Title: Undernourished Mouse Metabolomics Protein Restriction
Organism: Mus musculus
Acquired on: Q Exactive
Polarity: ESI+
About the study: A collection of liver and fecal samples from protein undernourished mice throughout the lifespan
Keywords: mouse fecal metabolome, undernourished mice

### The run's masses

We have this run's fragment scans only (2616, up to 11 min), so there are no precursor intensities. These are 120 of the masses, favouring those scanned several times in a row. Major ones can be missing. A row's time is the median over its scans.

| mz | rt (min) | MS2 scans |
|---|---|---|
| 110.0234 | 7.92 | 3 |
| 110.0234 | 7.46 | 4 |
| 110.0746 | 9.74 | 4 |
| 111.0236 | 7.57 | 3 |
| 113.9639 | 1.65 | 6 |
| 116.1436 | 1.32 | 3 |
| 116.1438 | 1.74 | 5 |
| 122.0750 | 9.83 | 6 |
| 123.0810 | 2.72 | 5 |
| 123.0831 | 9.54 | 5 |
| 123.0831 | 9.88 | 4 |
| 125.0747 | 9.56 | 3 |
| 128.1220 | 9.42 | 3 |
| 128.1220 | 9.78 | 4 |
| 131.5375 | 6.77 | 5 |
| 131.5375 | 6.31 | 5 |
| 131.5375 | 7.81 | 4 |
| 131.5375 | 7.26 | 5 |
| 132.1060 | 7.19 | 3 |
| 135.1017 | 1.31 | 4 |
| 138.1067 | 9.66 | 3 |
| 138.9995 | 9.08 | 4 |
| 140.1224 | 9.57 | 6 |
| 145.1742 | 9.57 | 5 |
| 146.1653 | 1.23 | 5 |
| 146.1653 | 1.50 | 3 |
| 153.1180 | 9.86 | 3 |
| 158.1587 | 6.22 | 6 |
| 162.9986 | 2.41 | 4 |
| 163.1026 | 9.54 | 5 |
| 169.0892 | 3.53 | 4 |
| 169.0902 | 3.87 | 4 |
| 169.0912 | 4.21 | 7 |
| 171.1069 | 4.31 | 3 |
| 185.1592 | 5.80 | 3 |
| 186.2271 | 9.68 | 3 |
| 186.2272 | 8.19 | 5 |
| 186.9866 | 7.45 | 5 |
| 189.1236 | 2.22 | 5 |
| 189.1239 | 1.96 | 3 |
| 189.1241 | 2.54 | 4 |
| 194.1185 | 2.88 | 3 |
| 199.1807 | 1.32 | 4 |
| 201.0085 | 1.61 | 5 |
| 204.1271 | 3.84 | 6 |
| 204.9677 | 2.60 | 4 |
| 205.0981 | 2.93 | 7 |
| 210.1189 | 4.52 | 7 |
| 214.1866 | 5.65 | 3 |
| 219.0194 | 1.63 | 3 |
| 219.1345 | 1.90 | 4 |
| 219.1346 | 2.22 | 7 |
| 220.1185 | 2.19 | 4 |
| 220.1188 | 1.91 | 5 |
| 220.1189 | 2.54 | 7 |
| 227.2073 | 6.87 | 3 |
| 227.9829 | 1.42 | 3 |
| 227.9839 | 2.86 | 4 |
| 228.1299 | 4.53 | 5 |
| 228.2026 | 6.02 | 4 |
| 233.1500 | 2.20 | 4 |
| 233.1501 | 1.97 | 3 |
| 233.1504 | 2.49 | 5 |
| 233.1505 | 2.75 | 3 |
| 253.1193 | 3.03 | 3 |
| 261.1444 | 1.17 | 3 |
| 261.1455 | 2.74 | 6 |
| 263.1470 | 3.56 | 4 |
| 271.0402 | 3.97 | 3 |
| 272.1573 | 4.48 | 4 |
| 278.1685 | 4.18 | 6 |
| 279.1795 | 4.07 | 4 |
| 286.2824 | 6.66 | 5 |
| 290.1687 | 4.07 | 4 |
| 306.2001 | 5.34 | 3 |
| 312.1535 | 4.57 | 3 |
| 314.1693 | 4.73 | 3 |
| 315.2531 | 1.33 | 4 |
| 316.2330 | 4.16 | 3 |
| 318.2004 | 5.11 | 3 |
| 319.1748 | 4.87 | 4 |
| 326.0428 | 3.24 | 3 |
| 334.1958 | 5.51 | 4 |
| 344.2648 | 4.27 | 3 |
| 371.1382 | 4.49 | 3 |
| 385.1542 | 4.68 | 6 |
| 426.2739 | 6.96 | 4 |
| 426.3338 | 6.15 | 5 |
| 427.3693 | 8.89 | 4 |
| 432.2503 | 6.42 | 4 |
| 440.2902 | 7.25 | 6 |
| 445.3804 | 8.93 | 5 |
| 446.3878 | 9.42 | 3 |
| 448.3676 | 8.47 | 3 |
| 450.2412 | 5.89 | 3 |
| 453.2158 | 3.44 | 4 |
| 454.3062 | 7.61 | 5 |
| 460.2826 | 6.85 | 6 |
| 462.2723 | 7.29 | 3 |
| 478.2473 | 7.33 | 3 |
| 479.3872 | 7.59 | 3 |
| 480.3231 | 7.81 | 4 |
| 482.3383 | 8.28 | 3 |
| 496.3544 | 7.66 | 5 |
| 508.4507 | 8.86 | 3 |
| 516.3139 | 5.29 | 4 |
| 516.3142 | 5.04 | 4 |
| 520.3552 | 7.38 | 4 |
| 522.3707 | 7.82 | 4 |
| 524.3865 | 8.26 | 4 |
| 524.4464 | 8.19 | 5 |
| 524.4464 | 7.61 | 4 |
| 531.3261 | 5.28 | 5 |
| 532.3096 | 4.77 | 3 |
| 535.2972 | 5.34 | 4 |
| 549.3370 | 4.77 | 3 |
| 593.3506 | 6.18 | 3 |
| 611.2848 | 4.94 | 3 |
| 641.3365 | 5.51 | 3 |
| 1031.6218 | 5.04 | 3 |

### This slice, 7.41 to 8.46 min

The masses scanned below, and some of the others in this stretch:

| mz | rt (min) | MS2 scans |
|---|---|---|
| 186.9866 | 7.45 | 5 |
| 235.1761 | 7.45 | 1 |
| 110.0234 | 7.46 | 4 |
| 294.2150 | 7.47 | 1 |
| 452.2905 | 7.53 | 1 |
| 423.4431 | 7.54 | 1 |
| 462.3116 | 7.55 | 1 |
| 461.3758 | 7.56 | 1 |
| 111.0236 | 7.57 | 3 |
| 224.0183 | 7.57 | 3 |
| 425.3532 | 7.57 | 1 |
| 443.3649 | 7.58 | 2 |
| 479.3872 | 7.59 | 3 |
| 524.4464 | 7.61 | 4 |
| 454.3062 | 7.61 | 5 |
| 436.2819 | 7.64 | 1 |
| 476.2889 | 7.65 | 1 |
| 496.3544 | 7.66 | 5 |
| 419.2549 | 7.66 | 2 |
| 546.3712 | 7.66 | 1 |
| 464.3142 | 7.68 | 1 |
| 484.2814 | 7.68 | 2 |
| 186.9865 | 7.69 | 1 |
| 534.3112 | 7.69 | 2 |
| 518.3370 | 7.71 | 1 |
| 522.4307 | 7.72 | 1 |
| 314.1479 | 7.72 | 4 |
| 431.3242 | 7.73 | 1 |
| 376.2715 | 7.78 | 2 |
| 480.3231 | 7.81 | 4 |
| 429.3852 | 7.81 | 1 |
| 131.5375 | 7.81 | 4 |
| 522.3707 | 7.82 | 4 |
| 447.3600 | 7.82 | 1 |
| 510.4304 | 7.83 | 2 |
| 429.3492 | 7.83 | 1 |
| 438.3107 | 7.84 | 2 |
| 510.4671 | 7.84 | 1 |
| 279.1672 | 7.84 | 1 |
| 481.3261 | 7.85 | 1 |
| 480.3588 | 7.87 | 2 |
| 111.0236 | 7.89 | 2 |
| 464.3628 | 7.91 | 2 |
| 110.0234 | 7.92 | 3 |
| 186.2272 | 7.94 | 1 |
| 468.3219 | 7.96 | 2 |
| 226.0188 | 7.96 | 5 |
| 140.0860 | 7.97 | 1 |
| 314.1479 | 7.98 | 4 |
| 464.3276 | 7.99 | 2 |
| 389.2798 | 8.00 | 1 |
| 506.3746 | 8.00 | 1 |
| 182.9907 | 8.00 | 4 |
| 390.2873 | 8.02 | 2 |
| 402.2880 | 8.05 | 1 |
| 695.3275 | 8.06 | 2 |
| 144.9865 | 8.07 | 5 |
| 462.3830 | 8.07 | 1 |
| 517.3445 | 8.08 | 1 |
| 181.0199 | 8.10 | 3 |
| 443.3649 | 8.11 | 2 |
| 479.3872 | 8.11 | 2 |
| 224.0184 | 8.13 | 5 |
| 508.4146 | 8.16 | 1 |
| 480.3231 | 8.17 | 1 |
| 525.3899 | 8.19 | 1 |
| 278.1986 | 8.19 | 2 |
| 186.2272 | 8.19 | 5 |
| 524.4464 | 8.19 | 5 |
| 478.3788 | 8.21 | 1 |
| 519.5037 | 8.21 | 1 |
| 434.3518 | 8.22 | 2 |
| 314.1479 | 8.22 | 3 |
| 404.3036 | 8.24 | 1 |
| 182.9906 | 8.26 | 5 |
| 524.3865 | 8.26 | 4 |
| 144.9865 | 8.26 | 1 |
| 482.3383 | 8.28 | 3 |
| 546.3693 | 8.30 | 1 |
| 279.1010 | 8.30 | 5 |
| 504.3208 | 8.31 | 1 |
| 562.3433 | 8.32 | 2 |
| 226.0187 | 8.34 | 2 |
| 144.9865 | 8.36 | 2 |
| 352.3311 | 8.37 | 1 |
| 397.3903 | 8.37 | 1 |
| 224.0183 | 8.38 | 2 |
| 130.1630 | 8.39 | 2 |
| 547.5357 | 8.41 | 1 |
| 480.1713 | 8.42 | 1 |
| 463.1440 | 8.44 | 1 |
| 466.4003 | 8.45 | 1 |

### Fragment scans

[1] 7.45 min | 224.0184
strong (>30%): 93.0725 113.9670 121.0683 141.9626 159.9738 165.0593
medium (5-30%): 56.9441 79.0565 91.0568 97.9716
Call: Best ion formula, uncertain: C10H10NOS2+. This spectrum alone may not be enough to confirm it. Much of the strong signal is not assigned to this ion.

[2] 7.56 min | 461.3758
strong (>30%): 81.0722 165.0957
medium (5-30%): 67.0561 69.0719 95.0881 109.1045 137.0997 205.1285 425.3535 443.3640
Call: Neutral losses: H2O to 443.3640, 2 H2O to 425.3535.

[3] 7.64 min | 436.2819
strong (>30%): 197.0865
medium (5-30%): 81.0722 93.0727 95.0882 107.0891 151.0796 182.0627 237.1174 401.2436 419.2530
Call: Best ion formula, uncertain: C21H43NO6P+. Another ion of the same compound would help confirm this. Much of the strong signal is not assigned to this ion.

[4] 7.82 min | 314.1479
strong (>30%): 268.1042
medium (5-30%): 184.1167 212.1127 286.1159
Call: Neutral losses: C2H4 to 286.1159, C2H6O to 268.1042.

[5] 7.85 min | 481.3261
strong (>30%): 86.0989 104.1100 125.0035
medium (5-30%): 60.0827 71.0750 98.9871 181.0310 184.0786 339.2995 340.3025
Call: Best ion formula, uncertain: C29H46NaO4+. Another ion of the same compound would help confirm this. Much of the strong signal is not assigned to this ion.

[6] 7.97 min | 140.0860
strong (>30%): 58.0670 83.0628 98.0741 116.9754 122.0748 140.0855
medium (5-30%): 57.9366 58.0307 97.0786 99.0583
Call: Neutral losses: H2O to 122.0748, C2H2O to 98.0741.

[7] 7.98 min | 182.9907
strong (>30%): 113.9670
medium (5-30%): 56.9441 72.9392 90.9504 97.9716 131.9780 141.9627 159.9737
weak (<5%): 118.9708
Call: Reads as inorganic or metal-containing ion. (p = 0.80)

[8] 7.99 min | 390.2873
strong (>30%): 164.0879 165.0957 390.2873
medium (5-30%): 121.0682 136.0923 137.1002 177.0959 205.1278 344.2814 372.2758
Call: Best ion formula, uncertain: C20H40NO6+. This spectrum alone may not be enough to confirm it. Much of the strong signal is not assigned to this ion.

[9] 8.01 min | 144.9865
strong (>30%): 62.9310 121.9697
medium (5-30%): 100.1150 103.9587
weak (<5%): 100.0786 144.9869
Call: Reads as inorganic or metal-containing ion. (p = 0.80)

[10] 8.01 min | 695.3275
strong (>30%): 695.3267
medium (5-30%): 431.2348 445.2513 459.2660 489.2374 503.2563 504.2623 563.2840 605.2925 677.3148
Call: Neutral losses: H2O to 677.3148, C5H8O4 to 563.2840.

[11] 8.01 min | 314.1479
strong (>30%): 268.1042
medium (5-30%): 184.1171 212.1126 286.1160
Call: Neutral losses: C2H4 to 286.1160, C2H6O to 268.1042.

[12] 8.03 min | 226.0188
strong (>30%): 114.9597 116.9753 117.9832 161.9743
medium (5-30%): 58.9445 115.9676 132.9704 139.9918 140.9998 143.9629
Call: Reads as inorganic or metal-containing ion. (p = 0.80)

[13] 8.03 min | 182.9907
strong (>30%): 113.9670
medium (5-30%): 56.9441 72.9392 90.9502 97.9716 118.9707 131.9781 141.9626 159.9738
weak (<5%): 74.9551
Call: Reads as inorganic or metal-containing ion. (p = 0.80)

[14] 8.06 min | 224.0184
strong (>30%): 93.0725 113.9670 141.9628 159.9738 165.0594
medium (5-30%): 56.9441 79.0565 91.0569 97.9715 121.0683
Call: Best ion formula, uncertain: C10H10NOS2+. This spectrum alone may not be enough to confirm it. Much of the strong signal is not assigned to this ion.

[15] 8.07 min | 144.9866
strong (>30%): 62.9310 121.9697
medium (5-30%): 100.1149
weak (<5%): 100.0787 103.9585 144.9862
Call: Reads as inorganic or metal-containing ion. (p = 0.80)

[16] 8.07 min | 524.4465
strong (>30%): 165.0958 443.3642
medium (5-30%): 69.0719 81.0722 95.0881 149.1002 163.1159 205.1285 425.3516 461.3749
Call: Best ion formula, uncertain: C33H59NNaO2+. Another ion of the same compound would help confirm this. Much of the strong signal is not assigned to this ion.

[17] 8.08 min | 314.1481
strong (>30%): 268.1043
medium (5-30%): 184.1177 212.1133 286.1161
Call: Neutral losses: C2H4 to 286.1161, C2H6O to 268.1043.

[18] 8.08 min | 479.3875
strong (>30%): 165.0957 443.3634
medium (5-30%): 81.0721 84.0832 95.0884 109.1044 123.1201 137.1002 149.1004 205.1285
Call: Best ion formula, uncertain: C28H51N2O4+. Another ion of the same compound would help confirm this. Much of the strong signal is not assigned to this ion.

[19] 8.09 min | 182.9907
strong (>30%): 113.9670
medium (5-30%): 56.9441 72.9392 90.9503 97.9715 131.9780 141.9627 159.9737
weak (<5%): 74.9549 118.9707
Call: Reads as inorganic or metal-containing ion. (p = 0.80)

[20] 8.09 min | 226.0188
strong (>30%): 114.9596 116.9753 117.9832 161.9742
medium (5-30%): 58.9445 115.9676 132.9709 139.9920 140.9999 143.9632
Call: Reads as inorganic or metal-containing ion. (p = 0.80)

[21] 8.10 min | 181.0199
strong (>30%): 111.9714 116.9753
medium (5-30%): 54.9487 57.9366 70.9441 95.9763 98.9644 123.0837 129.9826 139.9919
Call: Reads as inorganic or metal-containing ion. (p = 0.80)

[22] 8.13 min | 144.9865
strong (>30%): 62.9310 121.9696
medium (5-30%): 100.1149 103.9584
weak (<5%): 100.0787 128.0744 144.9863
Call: Reads as inorganic or metal-containing ion. (p = 0.80)

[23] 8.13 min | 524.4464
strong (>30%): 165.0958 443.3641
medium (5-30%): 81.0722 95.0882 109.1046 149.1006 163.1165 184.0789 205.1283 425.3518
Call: Best ion formula, uncertain: C33H59NNaO2+. Another ion of the same compound would help confirm this. Much of the strong signal is not assigned to this ion.

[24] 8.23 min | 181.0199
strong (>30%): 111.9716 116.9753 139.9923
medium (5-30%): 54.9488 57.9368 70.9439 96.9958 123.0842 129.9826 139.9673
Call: Reads as inorganic or metal-containing ion. (p = 0.80)

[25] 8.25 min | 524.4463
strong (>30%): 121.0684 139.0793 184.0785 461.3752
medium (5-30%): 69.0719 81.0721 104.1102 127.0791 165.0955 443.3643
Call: Best ion formula, uncertain: C33H59NNaO2+. Another ion of the same compound would help confirm this. Much of the strong signal is not assigned to this ion.

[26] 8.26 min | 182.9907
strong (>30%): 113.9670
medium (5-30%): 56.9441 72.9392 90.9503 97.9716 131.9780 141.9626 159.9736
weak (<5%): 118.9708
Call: Reads as inorganic or metal-containing ion. (p = 0.80)

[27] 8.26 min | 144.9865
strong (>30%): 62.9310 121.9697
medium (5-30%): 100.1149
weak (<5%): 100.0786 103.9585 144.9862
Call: Reads as inorganic or metal-containing ion. (p = 0.80)

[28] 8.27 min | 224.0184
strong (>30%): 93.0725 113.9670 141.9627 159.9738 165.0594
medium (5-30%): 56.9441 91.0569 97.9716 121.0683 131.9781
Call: Best ion formula, uncertain: C10H10NOS2+. This spectrum alone may not be enough to confirm it. Much of the strong signal is not assigned to this ion.

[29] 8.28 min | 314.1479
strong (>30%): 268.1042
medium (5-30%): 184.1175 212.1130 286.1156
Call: Neutral losses: C2H4 to 286.1156, C2H6O to 268.1042.

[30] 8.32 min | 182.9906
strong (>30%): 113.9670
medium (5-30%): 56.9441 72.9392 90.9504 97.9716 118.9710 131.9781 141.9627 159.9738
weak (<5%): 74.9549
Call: Reads as inorganic or metal-containing ion. (p = 0.80)

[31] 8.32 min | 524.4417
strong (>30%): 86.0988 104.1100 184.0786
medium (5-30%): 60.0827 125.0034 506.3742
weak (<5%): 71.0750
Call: Best ion formula, uncertain: C33H59NNaO2+. Another ion of the same compound would help confirm this. Much of the strong signal is not assigned to this ion.

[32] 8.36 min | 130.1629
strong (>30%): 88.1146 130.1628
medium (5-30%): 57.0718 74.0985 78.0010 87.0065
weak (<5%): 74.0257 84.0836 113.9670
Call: Neutral losses: C3H6 to 88.1146.

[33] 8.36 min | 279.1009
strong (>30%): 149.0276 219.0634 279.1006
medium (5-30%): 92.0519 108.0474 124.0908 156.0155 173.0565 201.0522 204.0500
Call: Best ion formula, uncertain: C18H15O3+. This scan alone may not settle the call. Much of the strong signal is not assigned to this ion.

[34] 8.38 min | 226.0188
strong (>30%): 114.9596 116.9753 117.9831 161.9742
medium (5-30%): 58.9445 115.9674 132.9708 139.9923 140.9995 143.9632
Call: Reads as inorganic or metal-containing ion. (p = 0.80)

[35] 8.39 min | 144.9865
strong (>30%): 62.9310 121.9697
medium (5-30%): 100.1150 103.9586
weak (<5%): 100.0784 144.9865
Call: Reads as inorganic or metal-containing ion. (p = 0.80)

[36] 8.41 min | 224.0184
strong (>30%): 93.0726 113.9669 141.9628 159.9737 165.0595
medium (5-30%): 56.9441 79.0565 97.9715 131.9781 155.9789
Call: Best ion formula, uncertain: C10H10NOS2+. This spectrum alone may not be enough to confirm it. Much of the strong signal is not assigned to this ion.

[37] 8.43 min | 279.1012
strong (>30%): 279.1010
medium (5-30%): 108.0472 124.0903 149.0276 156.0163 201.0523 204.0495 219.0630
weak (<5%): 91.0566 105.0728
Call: Best ion formula, uncertain: C18H15O3+. This scan alone may not settle the call.

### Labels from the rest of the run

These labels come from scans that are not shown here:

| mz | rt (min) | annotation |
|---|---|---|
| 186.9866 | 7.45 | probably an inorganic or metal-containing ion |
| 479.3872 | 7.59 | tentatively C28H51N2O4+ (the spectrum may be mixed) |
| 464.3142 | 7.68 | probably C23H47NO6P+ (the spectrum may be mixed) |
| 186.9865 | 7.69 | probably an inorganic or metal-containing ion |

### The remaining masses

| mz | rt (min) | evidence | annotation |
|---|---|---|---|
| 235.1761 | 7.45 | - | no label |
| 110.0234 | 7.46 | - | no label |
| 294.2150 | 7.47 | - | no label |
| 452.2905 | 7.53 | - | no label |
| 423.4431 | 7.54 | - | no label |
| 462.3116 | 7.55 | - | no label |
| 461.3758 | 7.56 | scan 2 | no label |
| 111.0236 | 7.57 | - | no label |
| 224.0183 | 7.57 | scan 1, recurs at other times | tentatively C10H10NOS2+ (the spectrum may be mixed) (perhaps background, or a peak's tail) |
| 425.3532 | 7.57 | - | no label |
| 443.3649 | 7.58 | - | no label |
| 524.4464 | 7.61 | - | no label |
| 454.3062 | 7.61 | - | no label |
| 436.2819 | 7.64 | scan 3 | tentatively C21H43NO6P+ (the spectrum may be mixed) |
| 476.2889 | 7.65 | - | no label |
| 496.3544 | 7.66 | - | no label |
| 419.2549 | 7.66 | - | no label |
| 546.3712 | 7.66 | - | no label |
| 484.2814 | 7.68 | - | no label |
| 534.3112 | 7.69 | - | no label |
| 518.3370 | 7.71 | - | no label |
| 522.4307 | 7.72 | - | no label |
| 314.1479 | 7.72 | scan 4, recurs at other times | no label (perhaps background, or a peak's tail) |
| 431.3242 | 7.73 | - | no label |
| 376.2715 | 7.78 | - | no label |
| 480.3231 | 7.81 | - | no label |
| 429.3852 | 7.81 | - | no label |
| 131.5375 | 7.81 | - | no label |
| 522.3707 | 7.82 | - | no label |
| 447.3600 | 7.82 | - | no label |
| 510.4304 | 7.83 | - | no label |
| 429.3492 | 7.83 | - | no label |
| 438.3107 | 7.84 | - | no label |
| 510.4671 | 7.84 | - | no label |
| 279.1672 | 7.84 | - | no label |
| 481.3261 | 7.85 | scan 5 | tentatively C29H46NaO4+ (the spectrum may be mixed) |
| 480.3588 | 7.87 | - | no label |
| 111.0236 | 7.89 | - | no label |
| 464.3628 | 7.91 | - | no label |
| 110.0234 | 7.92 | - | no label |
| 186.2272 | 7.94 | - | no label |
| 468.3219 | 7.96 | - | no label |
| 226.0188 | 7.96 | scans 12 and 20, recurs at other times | probably an inorganic or metal-containing ion (perhaps background, or a peak's tail) |
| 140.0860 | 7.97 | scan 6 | no label |
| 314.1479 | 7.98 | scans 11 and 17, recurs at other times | no label (perhaps background, or a peak's tail) |
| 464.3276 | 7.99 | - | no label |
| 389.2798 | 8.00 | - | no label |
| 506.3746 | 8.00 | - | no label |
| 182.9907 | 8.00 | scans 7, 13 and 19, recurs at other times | probably an inorganic or metal-containing ion (perhaps background, or a peak's tail) |
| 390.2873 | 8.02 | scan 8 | tentatively C20H40NO6+ (the spectrum may be mixed) |
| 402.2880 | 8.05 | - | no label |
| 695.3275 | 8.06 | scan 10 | no label |
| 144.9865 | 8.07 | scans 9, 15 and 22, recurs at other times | probably an inorganic or metal-containing ion (perhaps background, or a peak's tail) |
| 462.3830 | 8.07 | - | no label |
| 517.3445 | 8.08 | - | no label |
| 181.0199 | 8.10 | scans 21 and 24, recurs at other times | probably an inorganic or metal-containing ion (perhaps background, or a peak's tail) |
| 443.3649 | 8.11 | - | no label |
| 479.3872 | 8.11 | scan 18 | tentatively C28H51N2O4+ (the spectrum may be mixed) |
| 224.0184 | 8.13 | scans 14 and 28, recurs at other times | tentatively C10H10NOS2+ (the spectrum may be mixed) (perhaps background, or a peak's tail) |
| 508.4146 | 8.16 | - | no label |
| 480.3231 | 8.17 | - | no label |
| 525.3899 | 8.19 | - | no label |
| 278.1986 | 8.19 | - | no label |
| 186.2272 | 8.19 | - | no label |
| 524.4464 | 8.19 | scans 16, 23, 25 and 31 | tentatively C33H59NNaO2+ (the spectrum may be mixed) |
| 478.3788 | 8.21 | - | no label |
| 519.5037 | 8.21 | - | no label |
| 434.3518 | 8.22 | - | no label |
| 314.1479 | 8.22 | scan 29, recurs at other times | no label (perhaps background, or a peak's tail) |
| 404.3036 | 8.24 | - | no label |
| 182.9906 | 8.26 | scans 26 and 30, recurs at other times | probably an inorganic or metal-containing ion (perhaps background, or a peak's tail) |
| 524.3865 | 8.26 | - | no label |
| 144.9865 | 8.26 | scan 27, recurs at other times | probably an inorganic or metal-containing ion (perhaps background, or a peak's tail) |
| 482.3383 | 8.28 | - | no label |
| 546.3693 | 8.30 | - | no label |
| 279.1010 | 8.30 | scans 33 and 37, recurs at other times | tentatively C18H15O3+ (the spectrum may be mixed) (perhaps background, or a peak's tail) |
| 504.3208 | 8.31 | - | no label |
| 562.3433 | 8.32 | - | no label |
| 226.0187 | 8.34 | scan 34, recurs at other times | probably an inorganic or metal-containing ion (perhaps background, or a peak's tail) |
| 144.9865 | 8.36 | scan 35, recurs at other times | probably an inorganic or metal-containing ion (perhaps background, or a peak's tail) |
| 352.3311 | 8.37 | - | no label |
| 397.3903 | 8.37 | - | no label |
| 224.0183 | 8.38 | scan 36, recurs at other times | tentatively C10H10NOS2+ (the spectrum may be mixed) (perhaps background, or a peak's tail) |
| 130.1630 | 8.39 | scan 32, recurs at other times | no label (perhaps background, or a peak's tail) |
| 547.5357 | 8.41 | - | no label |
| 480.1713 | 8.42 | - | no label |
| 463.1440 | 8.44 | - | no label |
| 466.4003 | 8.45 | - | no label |